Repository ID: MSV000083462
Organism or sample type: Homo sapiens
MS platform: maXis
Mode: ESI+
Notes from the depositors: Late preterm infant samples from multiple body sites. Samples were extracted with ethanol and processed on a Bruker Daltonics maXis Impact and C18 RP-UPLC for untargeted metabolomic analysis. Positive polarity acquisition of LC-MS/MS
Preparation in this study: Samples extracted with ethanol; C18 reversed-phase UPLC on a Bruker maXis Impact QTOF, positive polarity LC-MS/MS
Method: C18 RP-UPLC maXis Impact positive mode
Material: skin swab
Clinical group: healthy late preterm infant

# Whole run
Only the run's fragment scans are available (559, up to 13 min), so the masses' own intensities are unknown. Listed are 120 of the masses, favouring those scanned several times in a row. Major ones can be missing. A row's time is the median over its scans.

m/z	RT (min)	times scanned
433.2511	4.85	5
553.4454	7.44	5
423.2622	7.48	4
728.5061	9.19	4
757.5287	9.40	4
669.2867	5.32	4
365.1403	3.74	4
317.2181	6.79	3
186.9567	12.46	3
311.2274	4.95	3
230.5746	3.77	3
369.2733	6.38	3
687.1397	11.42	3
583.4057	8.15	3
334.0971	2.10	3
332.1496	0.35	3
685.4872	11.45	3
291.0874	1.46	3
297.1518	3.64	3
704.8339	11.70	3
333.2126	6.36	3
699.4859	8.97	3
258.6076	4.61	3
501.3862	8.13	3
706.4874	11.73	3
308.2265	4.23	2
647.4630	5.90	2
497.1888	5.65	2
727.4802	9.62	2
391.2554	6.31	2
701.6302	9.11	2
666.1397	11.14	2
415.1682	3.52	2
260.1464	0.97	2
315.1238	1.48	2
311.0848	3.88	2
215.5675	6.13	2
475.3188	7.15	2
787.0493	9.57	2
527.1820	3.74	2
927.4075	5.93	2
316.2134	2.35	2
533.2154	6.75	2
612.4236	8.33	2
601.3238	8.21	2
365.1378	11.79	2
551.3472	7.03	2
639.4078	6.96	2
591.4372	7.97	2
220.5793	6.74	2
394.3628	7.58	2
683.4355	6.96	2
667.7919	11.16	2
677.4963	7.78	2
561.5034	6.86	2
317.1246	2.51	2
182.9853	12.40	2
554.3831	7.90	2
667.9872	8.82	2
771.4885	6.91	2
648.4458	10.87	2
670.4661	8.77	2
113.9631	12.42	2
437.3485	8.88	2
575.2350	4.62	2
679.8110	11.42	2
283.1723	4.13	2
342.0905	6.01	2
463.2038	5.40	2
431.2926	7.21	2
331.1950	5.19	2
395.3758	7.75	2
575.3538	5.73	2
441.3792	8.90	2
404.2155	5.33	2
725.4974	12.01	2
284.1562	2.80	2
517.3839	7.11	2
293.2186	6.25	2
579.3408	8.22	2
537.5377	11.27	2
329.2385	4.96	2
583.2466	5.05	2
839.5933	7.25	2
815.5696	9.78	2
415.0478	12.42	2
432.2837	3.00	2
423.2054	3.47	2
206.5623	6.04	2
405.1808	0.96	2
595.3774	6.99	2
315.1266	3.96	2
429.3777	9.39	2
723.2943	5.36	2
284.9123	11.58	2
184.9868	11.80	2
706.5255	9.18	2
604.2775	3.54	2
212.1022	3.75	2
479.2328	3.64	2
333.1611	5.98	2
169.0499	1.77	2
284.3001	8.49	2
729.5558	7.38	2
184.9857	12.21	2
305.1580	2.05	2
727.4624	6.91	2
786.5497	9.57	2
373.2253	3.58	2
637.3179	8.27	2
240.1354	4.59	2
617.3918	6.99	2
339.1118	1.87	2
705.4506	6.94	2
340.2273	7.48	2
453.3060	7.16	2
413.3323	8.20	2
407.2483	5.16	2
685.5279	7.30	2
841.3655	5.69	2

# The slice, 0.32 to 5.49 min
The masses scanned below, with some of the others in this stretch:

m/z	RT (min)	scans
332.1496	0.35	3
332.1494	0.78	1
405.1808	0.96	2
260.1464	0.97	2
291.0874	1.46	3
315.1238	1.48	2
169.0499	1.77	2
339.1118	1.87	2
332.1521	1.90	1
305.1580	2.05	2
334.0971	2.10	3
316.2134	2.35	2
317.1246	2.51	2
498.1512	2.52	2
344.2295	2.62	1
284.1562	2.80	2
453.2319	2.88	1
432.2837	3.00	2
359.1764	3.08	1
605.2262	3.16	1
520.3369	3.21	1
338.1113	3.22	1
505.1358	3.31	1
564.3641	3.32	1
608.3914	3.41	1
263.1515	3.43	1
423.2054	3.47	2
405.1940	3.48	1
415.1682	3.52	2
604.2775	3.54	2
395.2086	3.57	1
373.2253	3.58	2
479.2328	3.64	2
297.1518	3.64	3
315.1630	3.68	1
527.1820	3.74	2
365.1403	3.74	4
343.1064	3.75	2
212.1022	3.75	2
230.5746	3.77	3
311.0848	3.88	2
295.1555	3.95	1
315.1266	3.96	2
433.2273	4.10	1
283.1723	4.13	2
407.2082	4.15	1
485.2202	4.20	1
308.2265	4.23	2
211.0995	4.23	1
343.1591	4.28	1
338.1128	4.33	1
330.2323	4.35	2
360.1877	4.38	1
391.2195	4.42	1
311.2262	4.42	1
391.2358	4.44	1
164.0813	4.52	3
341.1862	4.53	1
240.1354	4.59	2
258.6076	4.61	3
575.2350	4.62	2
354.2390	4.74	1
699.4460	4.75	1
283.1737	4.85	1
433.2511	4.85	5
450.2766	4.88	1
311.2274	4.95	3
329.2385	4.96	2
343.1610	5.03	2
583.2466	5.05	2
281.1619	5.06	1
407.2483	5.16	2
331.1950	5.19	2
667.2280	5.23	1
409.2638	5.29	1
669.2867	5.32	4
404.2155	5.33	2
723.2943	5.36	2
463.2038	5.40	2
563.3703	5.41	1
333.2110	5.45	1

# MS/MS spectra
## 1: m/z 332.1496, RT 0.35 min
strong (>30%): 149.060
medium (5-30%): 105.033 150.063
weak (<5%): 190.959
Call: Best structure, with high confidence: Diethylene glycol dibenzoate, O=C(OCCOCCOC(=O)c1ccccc1)c1ccccc1 (C18H18O5, [M+NH4]+). Likely class: Benzene and substituted derivatives.
Fragment ions:
105.033 C7H5O+ benzoyl
149.060 C9H9O2+ (piece *CCOC(=O)c1ccccc1)
Candidates for C18H18O5 [M+NH4]+, with the chance of each:
Diethylene glycol dibenzoate, O=C(OCCOCCOC(=O)c1ccccc1)c1ccccc1: 0.97
other: 0.03

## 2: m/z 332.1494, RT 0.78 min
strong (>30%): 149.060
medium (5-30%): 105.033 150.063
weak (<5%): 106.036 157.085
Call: Best structure, with high confidence: Diethylene glycol dibenzoate, O=C(OCCOCCOC(=O)c1ccccc1)c1ccccc1 (C18H18O5, [M+NH4]+). Likely class: Benzene and substituted derivatives.
Fragment ions:
105.033 C7H5O+ benzoyl
149.060 C9H9O2+ (piece *CCOC(=O)c1ccccc1)
Candidates for C18H18O5 [M+NH4]+, with the chance of each:
Diethylene glycol dibenzoate, O=C(OCCOCCOC(=O)c1ccccc1)c1ccccc1: 0.97
other: 0.03

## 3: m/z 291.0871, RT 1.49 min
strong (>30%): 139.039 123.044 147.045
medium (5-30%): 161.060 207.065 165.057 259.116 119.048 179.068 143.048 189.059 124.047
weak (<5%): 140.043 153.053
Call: Level 2: epicatechin | C15H14O6 | [M+H]+ | Oc1cc(O)cc2c1CC(O)C(c1ccc(O)c(O)c1)O2 Ambiguous: 3`,4,4`,5,7-Pentahydroxyflavan (Oc1cc(O)c2c(c1)OC(c1ccc(O)c(O)c1)CC2O) fits too. Compound class: Phenylpropanoids and polyketides > Flavonoids.
Fragment ions:
119.048 C8H7O+
123.044 C7H7O2+
139.039 C7H7O3+
143.048 C10H7O+
147.045 C9H7O2+
161.060 C10H9O2+
207.065 C11H11O4+

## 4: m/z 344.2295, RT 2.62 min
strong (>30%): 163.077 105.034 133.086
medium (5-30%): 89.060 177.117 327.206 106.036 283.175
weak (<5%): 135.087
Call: Best structure, with high confidence: heptaethylene glycol, OCCOCCOCCOCCOCCOCCOCCO (C14H30O8, [M+NH4]+).
Fragment ions:
89.060 C4H9O2+ (piece *CCOCCO)
105.034 C7H5O+
133.086 C6H13O3+ (piece *CCOCCOCCO)
163.077 C10H11O2+
283.175 C12H27O7+ (piece *OCCOCCOCCOCCOCCOCCO)
327.206 C14H31O8+
Candidates for C14H30O8 [M+NH4]+, with the chance of each:
heptaethylene glycol, OCCOCCOCCOCCOCCOCCOCCO: 0.95
other: 0.05

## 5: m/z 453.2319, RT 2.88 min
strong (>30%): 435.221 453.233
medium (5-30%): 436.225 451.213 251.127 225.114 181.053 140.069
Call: Likely formula C19H34N4O7 ([M+Na]+, ion C19H34N4NaO7+). Another ion of the same compound would help confirm this.
Fragment ions:
435.221 C19H32N4NaO6+
453.233 C19H34N4NaO7+ precursor

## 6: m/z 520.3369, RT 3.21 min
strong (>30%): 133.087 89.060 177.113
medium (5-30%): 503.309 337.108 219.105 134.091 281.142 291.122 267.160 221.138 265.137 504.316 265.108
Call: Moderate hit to undecaethylene glycol, OCCOCCOCCOCCOCCOCCOCCOCCOCCOCCOCCO; C22H46O12 as [M+NH4]+. The formula is firmer than the structure. Compound class: Organic oxygen compounds > Organooxygen compounds.
Fragment ions:
89.060 C4H9O2+
133.087 C6H13O3+
177.113 C8H17O4+
221.138 C10H21O5+
503.309 C22H47O12+

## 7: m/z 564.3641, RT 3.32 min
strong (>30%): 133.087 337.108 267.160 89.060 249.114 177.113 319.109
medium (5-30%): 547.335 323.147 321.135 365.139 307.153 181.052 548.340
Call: Composition C24H54NO13+; not identified further. Likely class: Organooxygen compounds.
Fragment ions:
89.060 C4H9O2+
133.087 C6H13O3+
177.113 C8H17O4+
249.114 C14H17O4+
267.160 C15H23O4+
307.153 C17H23O5+
547.335 C24H51O13+

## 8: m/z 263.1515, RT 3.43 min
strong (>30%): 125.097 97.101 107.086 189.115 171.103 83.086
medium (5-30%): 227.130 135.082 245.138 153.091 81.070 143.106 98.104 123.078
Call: Tentative: MG 9:1;O2 (C12H22O6, [M+H]+). Belongs to monoacylglycerol.
Fragment ions:
81.070 C6H9+
83.086 C6H11+
97.101 C7H13+
107.086 C8H11+
125.097 C8H13O+
135.082 C9H11O+
143.106 C8H15O2+
153.091 C9H13O2+
171.103 C9H15O3+
227.130 C12H19O4+
245.138 C12H21O5+

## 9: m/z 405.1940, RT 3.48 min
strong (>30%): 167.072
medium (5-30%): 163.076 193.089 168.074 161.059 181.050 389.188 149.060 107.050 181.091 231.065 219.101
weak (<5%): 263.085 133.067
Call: Composition C22H29O7+; not identified further.
Fragment ions:
107.050 C7H7O+
133.067 C9H9O+
149.060 C9H9O2+
161.059 C10H9O2+
163.076 C10H11O2+
167.072 C9H11O3+
181.050 C9H9O4+
219.101 C13H15O3+
231.065 C13H11O4+
Candidates, with the chance of each:
COc1cc(CCC(=O)CC(O)CCc2cc(OC)c(O)c(OC)c2)ccc1O as [M+H]+: 0.09
5,5'-Dimethoxysecoisolariciresinol, COc1cc(CC(CO)C(CO)Cc2cc(OC)c(O)c(OC)c2)cc(OC)c1O as [M+H-H2O]+: 0.04
COc1cc(CC(O)C(O)CC(O)CCc2cc(OC)c(O)c(OC)c2)ccc1O as [M+H-H2O]+: 0.04
other: 0.83

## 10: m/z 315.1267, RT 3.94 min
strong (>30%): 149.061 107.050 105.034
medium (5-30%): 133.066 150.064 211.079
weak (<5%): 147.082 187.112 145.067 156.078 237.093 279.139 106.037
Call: Best structure, with high confidence: Diethylene glycol dibenzoate, O=C(OCCOCCOC(=O)c1ccccc1)c1ccccc1 (C18H18O5, [M+H]+). Likely class: Benzene and substituted derivatives.
Fragment ions:
105.034 C7H5O+ benzoyl
107.050 C7H7O+ (piece *C(=O)c1ccccc1)
133.066 C9H9O+
147.082 C10H11O+
149.061 C9H9O2+ (piece *CCOC(=O)c1ccccc1)
Candidates for C18H18O5 [M+H]+, with the chance of each:
Diethylene glycol dibenzoate, O=C(OCCOCCOC(=O)c1ccccc1)c1ccccc1: 0.90
other: 0.10

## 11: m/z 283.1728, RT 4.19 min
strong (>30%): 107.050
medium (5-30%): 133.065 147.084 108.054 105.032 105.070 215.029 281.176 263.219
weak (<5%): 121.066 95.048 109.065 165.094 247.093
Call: Tentative composition C19H23O2+.
Fragment ions:
95.048 C6H7O+
105.032 C7H5O+
105.070 C8H9+
107.050 C7H7O+
121.066 C8H9O+
133.065 C9H9O+

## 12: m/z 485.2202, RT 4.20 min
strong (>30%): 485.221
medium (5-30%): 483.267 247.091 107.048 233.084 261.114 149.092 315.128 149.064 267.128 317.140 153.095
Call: Tentative composition C25H34NaO8+. Another ion of the same compound would help confirm this.

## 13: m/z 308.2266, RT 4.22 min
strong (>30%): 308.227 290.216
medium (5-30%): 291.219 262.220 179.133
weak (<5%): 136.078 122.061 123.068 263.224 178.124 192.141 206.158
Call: Precursor loses H2O to 290.216, CH2O2 to 262.220.

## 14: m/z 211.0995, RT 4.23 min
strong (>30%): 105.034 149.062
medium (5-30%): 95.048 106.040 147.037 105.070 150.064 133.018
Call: [M+H]+ of C11H14O4, probably 2-(2-Hydroxyethoxy)ethyl benzoate, O=C(OCCOCCO)c1ccccc1. Likely class: Benzene and substituted derivatives.
Fragment ions:
95.048 C6H7O+
105.034 C7H5O+ benzoyl
105.070 C8H9+
Candidates for C11H14O4 [M+H]+, with the chance of each:
2-(2-Hydroxyethoxy)ethyl benzoate, O=C(OCCOCCO)c1ccccc1: 0.75
other: 0.25

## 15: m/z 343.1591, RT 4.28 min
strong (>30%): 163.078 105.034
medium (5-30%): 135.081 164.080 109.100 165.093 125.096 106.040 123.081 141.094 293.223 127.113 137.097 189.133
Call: Tentative composition C18H20FN4O2+. This scan alone may not settle the call.
Fragment ions:
109.100 C8H13+
125.096 C8H13O+
127.113 C8H15O+
165.093 C10H13O2+

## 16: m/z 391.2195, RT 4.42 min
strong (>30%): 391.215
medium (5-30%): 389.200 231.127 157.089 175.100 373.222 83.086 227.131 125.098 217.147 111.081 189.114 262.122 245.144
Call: Low-mass fragments fit 125.098 C8H13O+, 83.086 C6H11+.

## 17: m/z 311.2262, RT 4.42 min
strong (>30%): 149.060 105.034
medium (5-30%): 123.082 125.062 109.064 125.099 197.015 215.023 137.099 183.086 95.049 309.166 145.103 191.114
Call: Tentative composition C18H31O4+.
Fragment ions:
95.049 C6H7O+
105.034 C7H5O+
109.064 C7H9O+
123.082 C8H11O+
149.060 C9H9O2+

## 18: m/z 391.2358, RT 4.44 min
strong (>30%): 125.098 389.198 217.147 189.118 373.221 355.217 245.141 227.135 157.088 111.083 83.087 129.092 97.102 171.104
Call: Tentative composition C19H35O8+. This scan alone may not settle the call.

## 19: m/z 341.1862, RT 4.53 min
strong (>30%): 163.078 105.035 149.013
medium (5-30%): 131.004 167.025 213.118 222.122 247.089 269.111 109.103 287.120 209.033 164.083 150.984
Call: Low-mass fragments fit 109.103 C8H13+.

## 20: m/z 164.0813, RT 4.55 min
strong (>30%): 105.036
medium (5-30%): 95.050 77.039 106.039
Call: Tentative composition C8H10N3O+. Much of the strong signal is not assigned to this ion.

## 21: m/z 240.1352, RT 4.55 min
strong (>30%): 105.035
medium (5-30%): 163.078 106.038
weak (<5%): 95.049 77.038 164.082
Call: Ranked ion formulas (unconfirmed): C11H18N3O3+ 0.41.

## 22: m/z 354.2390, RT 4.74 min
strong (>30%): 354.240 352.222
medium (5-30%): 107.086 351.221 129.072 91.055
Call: Tentative composition C20H33O5+. The selected precursor is its M+1 isotope peak.

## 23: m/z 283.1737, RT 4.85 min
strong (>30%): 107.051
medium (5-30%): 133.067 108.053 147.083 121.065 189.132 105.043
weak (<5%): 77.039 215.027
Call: Ranked ion formulas (unconfirmed): C16H27O2S+ 0.38.

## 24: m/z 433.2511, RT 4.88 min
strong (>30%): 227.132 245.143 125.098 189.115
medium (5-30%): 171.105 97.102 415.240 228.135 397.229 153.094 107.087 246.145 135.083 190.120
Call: Precursor loses H2O to 415.240, 2 H2O to 397.229. Low-mass fragments fit 125.098 C8H13O+, 107.087 C8H11+, 97.102 C7H13+.

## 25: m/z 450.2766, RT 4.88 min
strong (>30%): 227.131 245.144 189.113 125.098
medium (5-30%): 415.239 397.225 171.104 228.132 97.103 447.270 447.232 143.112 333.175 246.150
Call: Composition C21H40NO9+; not identified further. Likely class: Glycerolipids.
Fragment ions:
97.103 C7H13+
189.113 C9H17O4+
397.225 C21H33O7+

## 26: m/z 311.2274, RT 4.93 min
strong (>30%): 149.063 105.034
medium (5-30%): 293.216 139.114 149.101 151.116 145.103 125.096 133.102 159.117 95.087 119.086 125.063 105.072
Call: Precursor loses H2O to 293.216. Low-mass fragments fit 95.087 C7H11+.

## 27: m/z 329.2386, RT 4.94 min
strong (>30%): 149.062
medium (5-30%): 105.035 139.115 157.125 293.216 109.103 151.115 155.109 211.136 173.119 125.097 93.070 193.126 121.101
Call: Precursor loses 2 H2O to 293.216. Low-mass fragments fit 109.103 C8H13+.

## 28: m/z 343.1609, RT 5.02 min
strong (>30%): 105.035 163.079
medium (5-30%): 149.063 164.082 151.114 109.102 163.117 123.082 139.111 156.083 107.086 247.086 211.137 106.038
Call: Tentative composition C20H24ClN2O+. This scan alone may not settle the call. Much of the strong signal is not assigned to this ion.

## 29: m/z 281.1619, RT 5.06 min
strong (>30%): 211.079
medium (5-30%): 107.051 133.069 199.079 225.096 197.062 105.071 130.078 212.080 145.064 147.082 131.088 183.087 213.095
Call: Tentative composition C18H21N2O+. This scan alone may not settle the call. Much of the strong signal is not assigned to this ion.

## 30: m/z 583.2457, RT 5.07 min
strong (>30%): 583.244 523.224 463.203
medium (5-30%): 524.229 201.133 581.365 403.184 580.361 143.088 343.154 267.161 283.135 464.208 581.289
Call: Tentative composition C28H39O13+. This scan alone may not settle the call.
Fragment ions:
267.161 C15H23O4+
283.135 C18H19O3+
343.154 C20H23O5+
403.184 C15H31O12+
523.224 C26H35O11+
583.244 C28H39O13+ precursor

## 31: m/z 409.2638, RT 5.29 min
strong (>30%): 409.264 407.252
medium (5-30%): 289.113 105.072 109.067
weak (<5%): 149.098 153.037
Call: Tentative composition C23H37O6+. This scan alone may not settle the call.

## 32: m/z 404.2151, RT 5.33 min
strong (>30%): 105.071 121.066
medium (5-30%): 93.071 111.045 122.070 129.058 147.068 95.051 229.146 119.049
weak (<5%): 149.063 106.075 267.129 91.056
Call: Low-mass fragments fit 95.051 C6H7O+, 93.071 C7H9+.

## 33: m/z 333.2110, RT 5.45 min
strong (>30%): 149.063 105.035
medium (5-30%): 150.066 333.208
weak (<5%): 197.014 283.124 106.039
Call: Ranked ion formulas (unconfirmed): C17H33O4S+ 0.08.

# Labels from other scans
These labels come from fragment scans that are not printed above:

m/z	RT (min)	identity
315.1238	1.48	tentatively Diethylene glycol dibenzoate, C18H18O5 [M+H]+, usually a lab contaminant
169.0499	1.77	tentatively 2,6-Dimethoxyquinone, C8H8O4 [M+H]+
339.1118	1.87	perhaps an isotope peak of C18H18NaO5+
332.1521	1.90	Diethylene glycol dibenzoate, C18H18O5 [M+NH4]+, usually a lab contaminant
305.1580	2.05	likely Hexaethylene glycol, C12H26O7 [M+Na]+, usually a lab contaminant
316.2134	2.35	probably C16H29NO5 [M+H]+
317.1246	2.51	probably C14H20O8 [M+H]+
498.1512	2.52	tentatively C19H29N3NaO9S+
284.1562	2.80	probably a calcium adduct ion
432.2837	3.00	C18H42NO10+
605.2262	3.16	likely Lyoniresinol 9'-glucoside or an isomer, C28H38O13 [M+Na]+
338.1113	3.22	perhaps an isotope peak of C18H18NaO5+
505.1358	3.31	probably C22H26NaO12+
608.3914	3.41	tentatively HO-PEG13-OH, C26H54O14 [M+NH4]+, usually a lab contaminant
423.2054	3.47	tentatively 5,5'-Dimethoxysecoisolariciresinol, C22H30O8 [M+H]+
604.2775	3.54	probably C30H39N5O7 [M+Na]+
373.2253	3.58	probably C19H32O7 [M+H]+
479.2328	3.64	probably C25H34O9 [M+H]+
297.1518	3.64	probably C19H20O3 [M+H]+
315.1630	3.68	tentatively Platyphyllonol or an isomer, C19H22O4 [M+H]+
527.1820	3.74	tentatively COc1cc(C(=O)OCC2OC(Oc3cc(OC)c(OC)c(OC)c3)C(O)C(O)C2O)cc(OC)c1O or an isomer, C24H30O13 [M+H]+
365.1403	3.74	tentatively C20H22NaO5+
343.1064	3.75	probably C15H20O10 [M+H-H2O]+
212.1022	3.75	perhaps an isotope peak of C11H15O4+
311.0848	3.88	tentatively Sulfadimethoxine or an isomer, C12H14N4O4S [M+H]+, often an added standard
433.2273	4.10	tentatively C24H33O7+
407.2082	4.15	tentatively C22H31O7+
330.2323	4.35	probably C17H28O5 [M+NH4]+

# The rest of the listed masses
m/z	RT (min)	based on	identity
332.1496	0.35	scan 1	Diethylene glycol dibenzoate, C18H18O5 [M+NH4]+, usually a lab contaminant
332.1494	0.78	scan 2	Diethylene glycol dibenzoate, C18H18O5 [M+NH4]+, usually a lab contaminant
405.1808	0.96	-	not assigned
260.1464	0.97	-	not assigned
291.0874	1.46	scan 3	putatively epicatechin or an isomer, C15H14O6 [M+H]+
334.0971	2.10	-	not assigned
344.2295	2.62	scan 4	heptaethylene glycol, C14H30O8 [M+NH4]+, usually a lab contaminant
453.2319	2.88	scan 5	probably C19H34N4O7 [M+Na]+
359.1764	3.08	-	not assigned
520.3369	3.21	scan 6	tentatively undecaethylene glycol or an isomer, C22H46O12 [M+NH4]+, usually a lab contaminant
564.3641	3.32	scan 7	C24H54NO13+
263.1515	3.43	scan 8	tentatively MG 9:1;O2 or an isomer, C12H22O6 [M+H]+
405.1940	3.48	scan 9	C22H29O7+
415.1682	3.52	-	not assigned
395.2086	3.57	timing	probably [M+Na]+ of the molecule that gives 373.2253 (C19H32O7)
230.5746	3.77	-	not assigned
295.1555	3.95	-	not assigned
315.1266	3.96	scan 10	Diethylene glycol dibenzoate, C18H18O5 [M+H]+, usually a lab contaminant
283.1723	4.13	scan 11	tentatively C19H23O2+
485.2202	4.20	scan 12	tentatively C25H34NaO8+
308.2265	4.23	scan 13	not assigned
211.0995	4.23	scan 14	likely 2-(2-Hydroxyethoxy)ethyl benzoate, C11H14O4 [M+H]+, usually a lab contaminant
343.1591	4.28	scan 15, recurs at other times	tentatively C18H20FN4O2+ (perhaps background, or a peak's tail)
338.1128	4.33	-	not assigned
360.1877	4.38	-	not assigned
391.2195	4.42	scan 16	not assigned
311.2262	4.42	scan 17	tentatively C18H31O4+
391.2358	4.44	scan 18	tentatively C19H35O8+
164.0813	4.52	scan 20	tentatively C8H10N3O+ (the spectrum may be mixed)
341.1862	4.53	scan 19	not assigned
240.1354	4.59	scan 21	not assigned
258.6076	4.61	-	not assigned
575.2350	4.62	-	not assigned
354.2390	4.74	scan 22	perhaps an isotope peak of C20H33O5+
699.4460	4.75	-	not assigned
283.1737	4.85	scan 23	not assigned
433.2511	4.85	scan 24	not assigned
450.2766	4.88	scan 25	C21H40NO9+
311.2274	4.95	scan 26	not assigned
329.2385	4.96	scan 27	not assigned
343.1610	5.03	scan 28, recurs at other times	tentatively C20H24ClN2O+ (the spectrum may be mixed) (perhaps background, or a peak's tail)
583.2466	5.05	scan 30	tentatively C28H39O13+
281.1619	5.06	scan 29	tentatively C18H21N2O+ (the spectrum may be mixed)
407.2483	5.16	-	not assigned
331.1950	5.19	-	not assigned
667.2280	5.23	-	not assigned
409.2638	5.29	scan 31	tentatively C23H37O6+
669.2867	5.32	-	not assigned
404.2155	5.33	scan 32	not assigned
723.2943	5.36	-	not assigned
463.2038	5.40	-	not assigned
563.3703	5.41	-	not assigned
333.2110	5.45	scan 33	not assigned

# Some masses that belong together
- At 3.58 min, 2 masses probably come from one molecule, C19H32O7: 373.2253 [M+H]+ and 395.2086 [M+Na]+.